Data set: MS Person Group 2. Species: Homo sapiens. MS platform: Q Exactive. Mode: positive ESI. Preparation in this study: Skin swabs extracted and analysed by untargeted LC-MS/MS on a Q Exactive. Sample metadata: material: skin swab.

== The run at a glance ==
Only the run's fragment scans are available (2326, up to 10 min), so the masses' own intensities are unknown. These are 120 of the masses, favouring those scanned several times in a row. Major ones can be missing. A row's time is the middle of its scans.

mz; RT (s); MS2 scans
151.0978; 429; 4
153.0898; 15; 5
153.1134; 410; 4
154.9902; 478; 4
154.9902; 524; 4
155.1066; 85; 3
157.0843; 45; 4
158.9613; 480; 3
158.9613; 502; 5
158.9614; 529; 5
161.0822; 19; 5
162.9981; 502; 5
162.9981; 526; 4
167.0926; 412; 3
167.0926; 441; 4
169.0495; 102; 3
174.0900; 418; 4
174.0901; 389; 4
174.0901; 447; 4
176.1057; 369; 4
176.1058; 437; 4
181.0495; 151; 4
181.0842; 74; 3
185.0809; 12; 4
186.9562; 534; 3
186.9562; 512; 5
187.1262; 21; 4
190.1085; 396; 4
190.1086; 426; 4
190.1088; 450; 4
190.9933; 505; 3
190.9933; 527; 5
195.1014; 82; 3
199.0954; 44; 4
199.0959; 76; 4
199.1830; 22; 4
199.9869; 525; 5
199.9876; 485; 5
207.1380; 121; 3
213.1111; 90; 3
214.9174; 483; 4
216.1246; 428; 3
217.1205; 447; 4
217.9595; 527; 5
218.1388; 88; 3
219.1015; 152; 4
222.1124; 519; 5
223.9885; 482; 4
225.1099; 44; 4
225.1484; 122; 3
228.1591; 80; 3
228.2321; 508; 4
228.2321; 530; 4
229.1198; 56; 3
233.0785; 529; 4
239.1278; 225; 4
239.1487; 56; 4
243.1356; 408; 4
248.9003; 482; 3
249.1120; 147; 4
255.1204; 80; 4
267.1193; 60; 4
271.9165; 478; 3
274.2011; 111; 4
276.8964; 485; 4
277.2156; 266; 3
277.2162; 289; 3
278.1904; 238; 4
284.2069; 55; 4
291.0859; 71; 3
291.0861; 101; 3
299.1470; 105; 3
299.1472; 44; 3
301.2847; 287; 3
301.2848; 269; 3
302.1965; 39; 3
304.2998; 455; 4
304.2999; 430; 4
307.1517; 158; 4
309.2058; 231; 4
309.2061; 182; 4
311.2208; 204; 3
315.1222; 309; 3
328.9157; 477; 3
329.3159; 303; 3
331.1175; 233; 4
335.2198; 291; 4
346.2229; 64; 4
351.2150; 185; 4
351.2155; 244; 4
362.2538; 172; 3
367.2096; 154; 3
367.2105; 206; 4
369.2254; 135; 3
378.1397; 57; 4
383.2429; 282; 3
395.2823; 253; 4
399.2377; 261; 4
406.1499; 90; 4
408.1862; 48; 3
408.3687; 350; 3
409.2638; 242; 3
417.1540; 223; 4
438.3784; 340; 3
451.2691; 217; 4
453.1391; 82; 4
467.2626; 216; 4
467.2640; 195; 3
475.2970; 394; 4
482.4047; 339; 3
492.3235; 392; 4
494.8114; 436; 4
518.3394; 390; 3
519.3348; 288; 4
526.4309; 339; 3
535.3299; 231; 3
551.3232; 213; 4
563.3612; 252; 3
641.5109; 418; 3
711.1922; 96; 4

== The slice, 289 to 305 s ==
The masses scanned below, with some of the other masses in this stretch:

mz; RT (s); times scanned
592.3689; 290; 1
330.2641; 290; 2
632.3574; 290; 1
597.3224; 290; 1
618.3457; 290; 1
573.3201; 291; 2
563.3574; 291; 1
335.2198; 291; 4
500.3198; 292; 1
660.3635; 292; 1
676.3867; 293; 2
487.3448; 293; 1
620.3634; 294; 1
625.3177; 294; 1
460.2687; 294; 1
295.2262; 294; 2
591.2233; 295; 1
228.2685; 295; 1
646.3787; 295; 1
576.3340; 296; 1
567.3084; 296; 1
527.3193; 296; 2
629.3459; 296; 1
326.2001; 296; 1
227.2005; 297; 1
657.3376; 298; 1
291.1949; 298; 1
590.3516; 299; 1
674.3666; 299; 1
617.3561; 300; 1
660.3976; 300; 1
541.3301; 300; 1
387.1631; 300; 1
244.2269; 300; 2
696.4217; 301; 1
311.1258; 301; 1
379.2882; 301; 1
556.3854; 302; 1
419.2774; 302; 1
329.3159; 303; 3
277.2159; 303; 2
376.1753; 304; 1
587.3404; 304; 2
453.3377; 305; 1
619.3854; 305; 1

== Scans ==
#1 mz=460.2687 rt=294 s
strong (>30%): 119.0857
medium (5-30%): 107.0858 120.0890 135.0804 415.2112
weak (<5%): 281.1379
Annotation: Fragments with one fitting formula: 119.0857 C9H11+, 107.0858 C8H11+. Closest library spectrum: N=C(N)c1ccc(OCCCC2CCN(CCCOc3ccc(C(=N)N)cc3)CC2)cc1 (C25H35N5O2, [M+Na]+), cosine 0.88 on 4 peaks; too weak to name it.

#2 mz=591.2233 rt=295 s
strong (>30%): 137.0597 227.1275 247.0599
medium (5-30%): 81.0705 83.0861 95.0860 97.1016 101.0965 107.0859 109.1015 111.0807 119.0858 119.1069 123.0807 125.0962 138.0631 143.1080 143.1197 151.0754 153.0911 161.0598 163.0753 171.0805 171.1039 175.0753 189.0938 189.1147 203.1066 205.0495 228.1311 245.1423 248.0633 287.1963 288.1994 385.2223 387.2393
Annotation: Fragments with one fitting formula: 119.1069 C6H15O2+, 119.0858 C9H11+, 111.0807 C7H11O+, 109.1015 C8H13+, 107.0859 C8H11+, 101.0965 C6H13O+, 97.1016 C7H13+, 95.0860 C7H11+, 83.0861 C6H11+, 81.0705 C6H9+.

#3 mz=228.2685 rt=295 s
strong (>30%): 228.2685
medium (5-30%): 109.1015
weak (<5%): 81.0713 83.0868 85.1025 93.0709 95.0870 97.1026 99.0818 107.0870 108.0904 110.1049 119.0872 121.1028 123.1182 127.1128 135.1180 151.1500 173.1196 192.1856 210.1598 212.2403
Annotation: Best ion formula, uncertain: C15H34N+. This scan alone may not settle the call.

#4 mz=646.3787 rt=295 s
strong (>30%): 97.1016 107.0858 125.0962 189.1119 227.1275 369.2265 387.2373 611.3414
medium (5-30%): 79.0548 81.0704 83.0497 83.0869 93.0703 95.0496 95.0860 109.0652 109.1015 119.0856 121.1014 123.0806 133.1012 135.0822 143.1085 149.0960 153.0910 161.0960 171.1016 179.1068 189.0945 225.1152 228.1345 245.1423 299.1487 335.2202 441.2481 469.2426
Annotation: Best ion formula, uncertain: C32H56NO12+. This ion alone may not settle the call. (p = 0.67).
Fragment ions: m/z 79.0548 C6H7+; m/z 81.0704 C6H9+; m/z 83.0497 C5H7O+; m/z 93.0703 C7H9+; m/z 95.0496 C6H7O+; m/z 95.0860 C7H11+; m/z 97.1016 C7H13+; m/z 107.0858 C8H11+; m/z 109.0652 C7H9O+; m/z 109.1015 C8H13+; m/z 119.0856 C9H11+; m/z 133.1012 C10H13+; m/z 149.0960 C10H13O+; m/z 153.0910 C9H13O2+; m/z 161.0960 C11H13O+; m/z 171.1016 C9H15O3+; m/z 179.1068 C11H15O2+; m/z 189.1119 C9H17O4+; m/z 225.1152 C15H15NO+•; m/z 227.1275 C12H19O4+; m/z 245.1423 C15H19NO2+•; m/z 299.1487 C15H23O6+; m/z 369.2265 C20H33O6+; m/z 387.2373 C20H35O7+; m/z 441.2481 C23H37O8+; m/z 469.2426 C24H37O9+ (loss of C8H19NO3); m/z 611.3414 C32H51O11+ (loss of H2O + NH3)

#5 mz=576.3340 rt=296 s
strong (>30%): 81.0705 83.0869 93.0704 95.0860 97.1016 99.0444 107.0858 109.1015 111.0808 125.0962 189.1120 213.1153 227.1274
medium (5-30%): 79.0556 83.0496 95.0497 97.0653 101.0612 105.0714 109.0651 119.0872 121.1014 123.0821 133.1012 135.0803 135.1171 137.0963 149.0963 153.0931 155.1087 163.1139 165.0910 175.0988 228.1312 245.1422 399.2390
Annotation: Fragments with one fitting formula: 149.0963 C10H13O+, 137.0963 C9H13O+, 135.1171 C10H15+, 133.1012 C10H13+, 111.0808 C7H11O+, 109.1015 C8H13+, 109.0651 C7H9O+, 107.0858 C8H11+, 99.0444 C5H7O2+, 97.1016 C7H13+, 97.0653 C6H9O+, 95.0860 C7H11+, 95.0497 C6H7O+, 93.0704 C7H9+, 83.0496 C5H7O+, 81.0705 C6H9+.

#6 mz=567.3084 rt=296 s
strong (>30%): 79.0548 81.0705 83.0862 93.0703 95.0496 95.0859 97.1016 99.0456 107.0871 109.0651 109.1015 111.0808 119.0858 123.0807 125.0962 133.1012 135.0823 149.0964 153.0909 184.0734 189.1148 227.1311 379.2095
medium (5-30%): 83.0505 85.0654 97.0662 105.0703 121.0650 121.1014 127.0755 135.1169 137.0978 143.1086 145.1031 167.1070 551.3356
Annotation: Fragments with one fitting formula: 149.0964 C10H13O+, 135.1169 C10H15+, 133.1012 C10H13+, 127.0755 C7H11O2+, 121.0650 C8H9O+, 119.0858 C9H11+, 111.0808 C7H11O+, 109.1015 C8H13+, 109.0651 C7H9O+, 105.0703 C8H9+, 97.1016 C7H13+, 95.0859 C7H11+, 95.0496 C6H7O+, 93.0703 C7H9+, 85.0654 C5H9O+, 83.0862 C6H11+, 81.0705 C6H9+, 79.0548 C6H7+.

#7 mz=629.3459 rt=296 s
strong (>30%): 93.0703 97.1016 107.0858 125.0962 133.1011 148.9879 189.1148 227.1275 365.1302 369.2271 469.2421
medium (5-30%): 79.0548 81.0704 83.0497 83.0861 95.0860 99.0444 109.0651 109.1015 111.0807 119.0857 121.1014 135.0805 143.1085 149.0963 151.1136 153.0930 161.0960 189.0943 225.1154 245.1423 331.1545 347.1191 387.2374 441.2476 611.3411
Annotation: Fragments with one fitting formula: 149.0963 C10H13O+, 133.1011 C10H13+, 119.0857 C9H11+, 111.0807 C7H11O+, 109.1015 C8H13+, 109.0651 C7H9O+, 107.0858 C8H11+, 99.0444 C5H7O2+, 97.1016 C7H13+, 95.0860 C7H11+, 93.0703 C7H9+, 83.0861 C6H11+, 83.0497 C5H7O+, 81.0704 C6H9+, 79.0548 C6H7+.

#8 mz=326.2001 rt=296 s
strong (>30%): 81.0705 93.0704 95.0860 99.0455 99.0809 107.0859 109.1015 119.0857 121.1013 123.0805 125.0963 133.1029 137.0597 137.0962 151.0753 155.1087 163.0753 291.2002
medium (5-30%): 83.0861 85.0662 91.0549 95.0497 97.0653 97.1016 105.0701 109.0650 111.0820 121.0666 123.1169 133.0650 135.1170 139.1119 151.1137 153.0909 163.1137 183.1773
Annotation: Fragments with one fitting formula: 139.1119 C9H15O+, 137.0962 C9H13O+, 135.1170 C10H15+, 123.1169 C9H15+, 119.0857 C9H11+, 109.1015 C8H13+, 109.0650 C7H9O+, 107.0859 C8H11+, 105.0701 C8H9+, 99.0809 C6H11O+, 97.1016 C7H13+, 97.0653 C6H9O+, 95.0860 C7H11+, 95.0497 C6H7O+, 93.0704 C7H9+, 91.0549 C7H7+, 83.0861 C6H11+, 81.0705 C6H9+. Possible markers: 91.0549 (benzyl or tropylium). Ranked ion formulas (unconfirmed): C14H32NO5S+ 0.44.

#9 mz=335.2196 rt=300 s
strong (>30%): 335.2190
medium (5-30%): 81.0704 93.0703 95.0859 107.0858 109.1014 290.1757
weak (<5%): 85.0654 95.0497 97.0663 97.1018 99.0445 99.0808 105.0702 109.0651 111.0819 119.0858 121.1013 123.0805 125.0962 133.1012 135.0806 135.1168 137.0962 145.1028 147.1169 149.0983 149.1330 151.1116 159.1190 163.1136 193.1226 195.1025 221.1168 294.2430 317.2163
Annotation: C18H32NaO4+; most likely C18H32O4 as [M+Na]+. No structure assigned. This scan alone may not settle the call. (p = 0.74).
Fragment ions: m/z 81.0704 C6H9+; m/z 85.0654 C5H9O+; m/z 93.0703 C7H9+; m/z 95.0497 C6H7O+; m/z 95.0859 C7H11+; m/z 97.1018 C7H13+; m/z 99.0445 C5H7O2+; m/z 99.0808 C6H11O+; m/z 105.0702 C8H9+; m/z 107.0858 C8H11+; m/z 109.0651 C7H9O+; m/z 109.1014 C8H13+; m/z 119.0858 C9H11+; m/z 133.1012 C10H13+; m/z 135.1168 C10H15+; m/z 137.0962 C9H13O+ (loss of C9H19NaO3); m/z 147.1169 C11H15+; m/z 149.1330 C11H17+ (loss of C7H15NaO4); m/z 151.1116 C10H15O+ (loss of C8H17NaO3); m/z 193.1226 C12H17O2+; m/z 195.1025 C11H15O3+; m/z 335.2190 C18H32NaO4+ precursor

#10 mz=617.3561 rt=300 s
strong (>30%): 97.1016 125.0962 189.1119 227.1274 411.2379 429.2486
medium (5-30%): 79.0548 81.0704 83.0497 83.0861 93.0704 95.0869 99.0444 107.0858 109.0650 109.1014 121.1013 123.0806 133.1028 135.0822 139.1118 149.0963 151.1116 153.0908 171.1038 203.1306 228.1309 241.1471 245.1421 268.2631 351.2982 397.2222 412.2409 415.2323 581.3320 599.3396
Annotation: Best ion formula, uncertain: C31H53O12+.
Fragment ions: m/z 79.0548 C6H7+; m/z 81.0704 C6H9+; m/z 83.0497 C5H7O+; m/z 83.0861 C6H11+; m/z 93.0704 C7H9+; m/z 97.1016 C7H13+; m/z 99.0444 C5H7O2+; m/z 107.0858 C8H11+; m/z 109.0650 C7H9O+; m/z 109.1014 C8H13+; m/z 139.1118 C9H15O+; m/z 149.0963 C10H13O+; m/z 151.1116 C10H15O+; m/z 153.0908 C9H13O2+; m/z 189.1119 C9H17O4+; m/z 227.1274 C12H19O4+; m/z 397.2222 C21H33O7+; m/z 411.2379 C22H35O7+; m/z 415.2323 C21H35O8+; m/z 429.2486 C22H37O8+ (loss of C9H16O4); m/z 581.3320 C31H49O10+ (loss of 2 H2O)

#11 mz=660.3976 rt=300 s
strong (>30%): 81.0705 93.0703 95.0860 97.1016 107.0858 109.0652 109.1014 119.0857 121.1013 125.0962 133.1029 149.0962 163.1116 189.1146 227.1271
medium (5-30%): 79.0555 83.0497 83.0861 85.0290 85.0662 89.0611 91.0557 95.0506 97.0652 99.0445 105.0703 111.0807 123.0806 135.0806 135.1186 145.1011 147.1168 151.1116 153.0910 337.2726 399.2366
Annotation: Fragments with one fitting formula: 149.0962 C10H13O+, 147.1168 C11H15+, 145.1011 C11H13+, 119.0857 C9H11+, 111.0807 C7H11O+, 109.1014 C8H13+, 109.0652 C7H9O+, 107.0858 C8H11+, 105.0703 C8H9+, 99.0445 C5H7O2+, 97.1016 C7H13+, 97.0652 C6H9O+, 95.0860 C7H11+, 93.0703 C7H9+, 85.0290 C4H5O2+, 83.0861 C6H11+, 83.0497 C5H7O+, 81.0705 C6H9+.

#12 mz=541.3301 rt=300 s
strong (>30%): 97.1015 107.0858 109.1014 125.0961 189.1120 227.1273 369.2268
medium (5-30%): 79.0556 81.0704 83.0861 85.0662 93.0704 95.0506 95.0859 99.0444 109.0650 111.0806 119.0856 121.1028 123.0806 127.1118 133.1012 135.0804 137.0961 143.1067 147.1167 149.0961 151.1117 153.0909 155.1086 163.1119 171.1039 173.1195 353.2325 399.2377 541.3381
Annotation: Ranked ion formulas (unconfirmed): C28H49N2O6S+ 0.56; C29H50O7P+ 0.26. If C28H49N2O6S+: fragment formulas: 399.2377 C25H35O2S+, 369.2268 C20H33O6+, 353.2325 C20H33O5+, 227.1273 C12H19O4+, 189.1120 C9H17O4+, 163.1119 C11H15O+, 153.0909 C9H13O2+, 151.1117 C10H15O+, 149.0961 C10H13O+, 147.1167 C11H15+, 143.1067 C8H15O2+, 137.0961 C9H13O+, 133.1012 C10H13+, 127.1118 C8H15O+, 119.0856 C9H11+, 111.0806 C7H11O+, 109.1014 C8H13+, 109.0650 C7H9O+, 107.0858 C8H11+, 99.0444 C5H7O2+, 97.1015 C7H13+, 95.0859 C7H11+, 93.0704 C7H9+, 83.0861 C6H11+, 81.0704 C6H9+.

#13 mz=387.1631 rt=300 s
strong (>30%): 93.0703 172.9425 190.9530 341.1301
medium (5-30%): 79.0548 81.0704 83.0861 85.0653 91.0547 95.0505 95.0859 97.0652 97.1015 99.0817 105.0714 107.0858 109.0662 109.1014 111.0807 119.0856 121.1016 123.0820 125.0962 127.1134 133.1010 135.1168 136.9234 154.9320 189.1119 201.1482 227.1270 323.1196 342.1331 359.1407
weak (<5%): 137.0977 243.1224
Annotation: Fragments with one fitting formula: 135.1168 C10H15+, 133.1010 C10H13+, 119.0856 C9H11+, 111.0807 C7H11O+, 109.1014 C8H13+, 107.0858 C8H11+, 97.1015 C7H13+, 97.0652 C6H9O+, 95.0859 C7H11+, 93.0703 C7H9+, 91.0547 C7H7+, 85.0653 C5H9O+, 83.0861 C6H11+, 81.0704 C6H9+, 79.0548 C6H7+.

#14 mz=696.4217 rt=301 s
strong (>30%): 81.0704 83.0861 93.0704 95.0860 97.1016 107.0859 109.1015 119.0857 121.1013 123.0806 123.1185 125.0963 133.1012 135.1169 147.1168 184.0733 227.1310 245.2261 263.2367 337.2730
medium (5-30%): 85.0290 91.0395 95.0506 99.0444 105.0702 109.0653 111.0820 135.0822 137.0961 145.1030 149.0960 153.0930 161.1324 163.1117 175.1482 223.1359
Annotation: Fragments with one fitting formula: 161.1324 C12H17+, 147.1168 C11H15+, 137.0961 C9H13O+, 135.1169 C10H15+, 133.1012 C10H13+, 119.0857 C9H11+, 109.1015 C8H13+, 109.0653 C7H9O+, 107.0859 C8H11+, 105.0702 C8H9+, 99.0444 C5H7O2+, 97.1016 C7H13+, 95.0860 C7H11+, 93.0704 C7H9+, 91.0395 C3H7O3+, 85.0290 C4H5O2+, 83.0861 C6H11+, 81.0704 C6H9+. Ranked ion formulas (unconfirmed): C37H63NO9P+ 0.17.

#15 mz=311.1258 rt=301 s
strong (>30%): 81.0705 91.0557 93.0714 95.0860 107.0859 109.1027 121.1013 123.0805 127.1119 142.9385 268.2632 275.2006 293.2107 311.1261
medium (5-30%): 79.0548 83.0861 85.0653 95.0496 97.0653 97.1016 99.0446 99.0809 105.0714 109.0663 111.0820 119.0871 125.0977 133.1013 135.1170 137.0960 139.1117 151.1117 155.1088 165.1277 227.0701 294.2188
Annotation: Fragments with one fitting formula: 165.1277 C11H17O+, 139.1117 C9H15O+, 135.1170 C10H15+, 133.1013 C10H13+, 127.1119 C8H15O+, 107.0859 C8H11+, 99.0809 C6H11O+, 99.0446 C5H7O2+, 97.1016 C7H13+, 97.0653 C6H9O+, 95.0860 C7H11+, 95.0496 C6H7O+, 85.0653 C5H9O+, 83.0861 C6H11+, 81.0705 C6H9+, 79.0548 C6H7+.

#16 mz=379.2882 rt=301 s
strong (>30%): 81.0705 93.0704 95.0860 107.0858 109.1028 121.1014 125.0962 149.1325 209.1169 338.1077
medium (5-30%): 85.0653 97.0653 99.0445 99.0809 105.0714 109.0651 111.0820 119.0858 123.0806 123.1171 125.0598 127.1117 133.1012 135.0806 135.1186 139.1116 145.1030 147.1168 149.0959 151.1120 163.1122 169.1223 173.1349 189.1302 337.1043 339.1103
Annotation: Fragments with one fitting formula: 163.1122 C11H15O+, 151.1120 C10H15O+, 149.1325 C11H17+, 147.1168 C11H15+, 133.1012 C10H13+, 127.1117 C8H15O+, 125.0598 C7H9O2+, 123.1171 C9H15+, 119.0858 C9H11+, 109.0651 C7H9O+, 107.0858 C8H11+, 99.0809 C6H11O+, 99.0445 C5H7O2+, 97.0653 C6H9O+, 95.0860 C7H11+, 93.0704 C7H9+, 85.0653 C5H9O+, 81.0705 C6H9+.

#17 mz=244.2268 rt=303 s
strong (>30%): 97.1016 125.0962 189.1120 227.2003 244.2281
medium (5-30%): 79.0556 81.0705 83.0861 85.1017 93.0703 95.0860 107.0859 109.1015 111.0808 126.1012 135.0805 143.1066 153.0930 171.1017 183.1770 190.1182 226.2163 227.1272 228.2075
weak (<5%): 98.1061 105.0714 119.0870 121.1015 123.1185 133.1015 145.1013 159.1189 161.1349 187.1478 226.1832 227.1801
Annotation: [M+H]+ of C14H29NO2; a weak lead is N-lauroylethanolamine, CCCCCCCCCCCC(=O)NCCO or something close to it. (p = 0.68).
Fragment ions: m/z 81.0705 C6H9+; m/z 83.0861 C6H11+ (loss of C8H19NO2); m/z 85.1017 C6H13+ (loss of C8H17NO2); m/z 93.0703 C7H9+; m/z 95.0860 C7H11+; m/z 97.1016 C7H13+ (loss of C7H17NO2); m/z 107.0859 C8H11+; m/z 109.1015 C8H13+; m/z 111.0808 C7H11O+; m/z 133.1015 C10H13+; m/z 143.1066 C8H15O2+ (loss of C6H15N); m/z 226.2163 C14H28NO+ (loss of H2O); m/z 227.2003 C14H27O2+ (loss of NH3); m/z 244.2281 C14H30NO2+ precursor

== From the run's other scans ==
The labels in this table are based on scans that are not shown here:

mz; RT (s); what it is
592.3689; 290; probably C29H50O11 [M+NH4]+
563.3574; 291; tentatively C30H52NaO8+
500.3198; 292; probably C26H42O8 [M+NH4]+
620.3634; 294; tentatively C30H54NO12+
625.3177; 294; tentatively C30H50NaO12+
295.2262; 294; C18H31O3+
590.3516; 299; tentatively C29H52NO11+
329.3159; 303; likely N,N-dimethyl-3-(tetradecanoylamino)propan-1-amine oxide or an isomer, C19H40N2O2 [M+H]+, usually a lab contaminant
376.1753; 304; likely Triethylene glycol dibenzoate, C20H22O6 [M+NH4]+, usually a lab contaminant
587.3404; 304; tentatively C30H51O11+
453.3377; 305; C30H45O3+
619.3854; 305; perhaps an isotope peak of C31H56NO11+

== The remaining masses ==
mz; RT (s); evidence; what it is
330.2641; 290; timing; probably [M+NH4]+ of the molecule that gives 335.2198 (C18H32O4)
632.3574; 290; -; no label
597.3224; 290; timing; probably [M+Na]+ of the molecule that gives 592.3689 (C29H50O11)
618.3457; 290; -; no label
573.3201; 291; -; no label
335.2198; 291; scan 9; probably C18H32O4 [M+Na]+
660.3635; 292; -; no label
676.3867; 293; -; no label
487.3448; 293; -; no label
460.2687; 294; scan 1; no label
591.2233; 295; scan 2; no label
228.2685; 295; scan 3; tentatively C15H34N+
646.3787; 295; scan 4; tentatively C32H56NO12+
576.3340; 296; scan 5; no label
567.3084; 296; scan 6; no label
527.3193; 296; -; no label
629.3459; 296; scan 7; no label
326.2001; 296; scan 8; no label
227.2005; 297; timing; probably [M+H-NH3]+ of the molecule that gives 244.2269 (tentatively N-lauroylethanolamine or an isomer)
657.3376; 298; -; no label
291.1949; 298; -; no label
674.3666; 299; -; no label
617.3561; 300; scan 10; tentatively C31H53O12+
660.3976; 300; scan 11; no label
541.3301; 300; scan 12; no label
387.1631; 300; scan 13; no label
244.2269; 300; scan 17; tentatively N-lauroylethanolamine or an isomer, C14H29NO2 [M+H]+
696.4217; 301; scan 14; no label
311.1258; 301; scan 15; no label
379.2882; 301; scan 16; no label
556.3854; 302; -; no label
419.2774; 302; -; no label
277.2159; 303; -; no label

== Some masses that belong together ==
- At 290 s, 2 masses probably come from one molecule, C29H50O11: 592.3689 [M+NH4]+ and 597.3224 [M+Na]+.
- At 291 s, 2 masses probably come from one molecule, C18H32O4: 335.2198 [M+Na]+ and 330.2641 [M+NH4]+.
- At 300 s, 2 masses probably come from one molecule, tentatively N-lauroylethanolamine or an isomer (C14H29NO2): 244.2269 [M+H]+ and 227.2005 [M+H-NH3]+.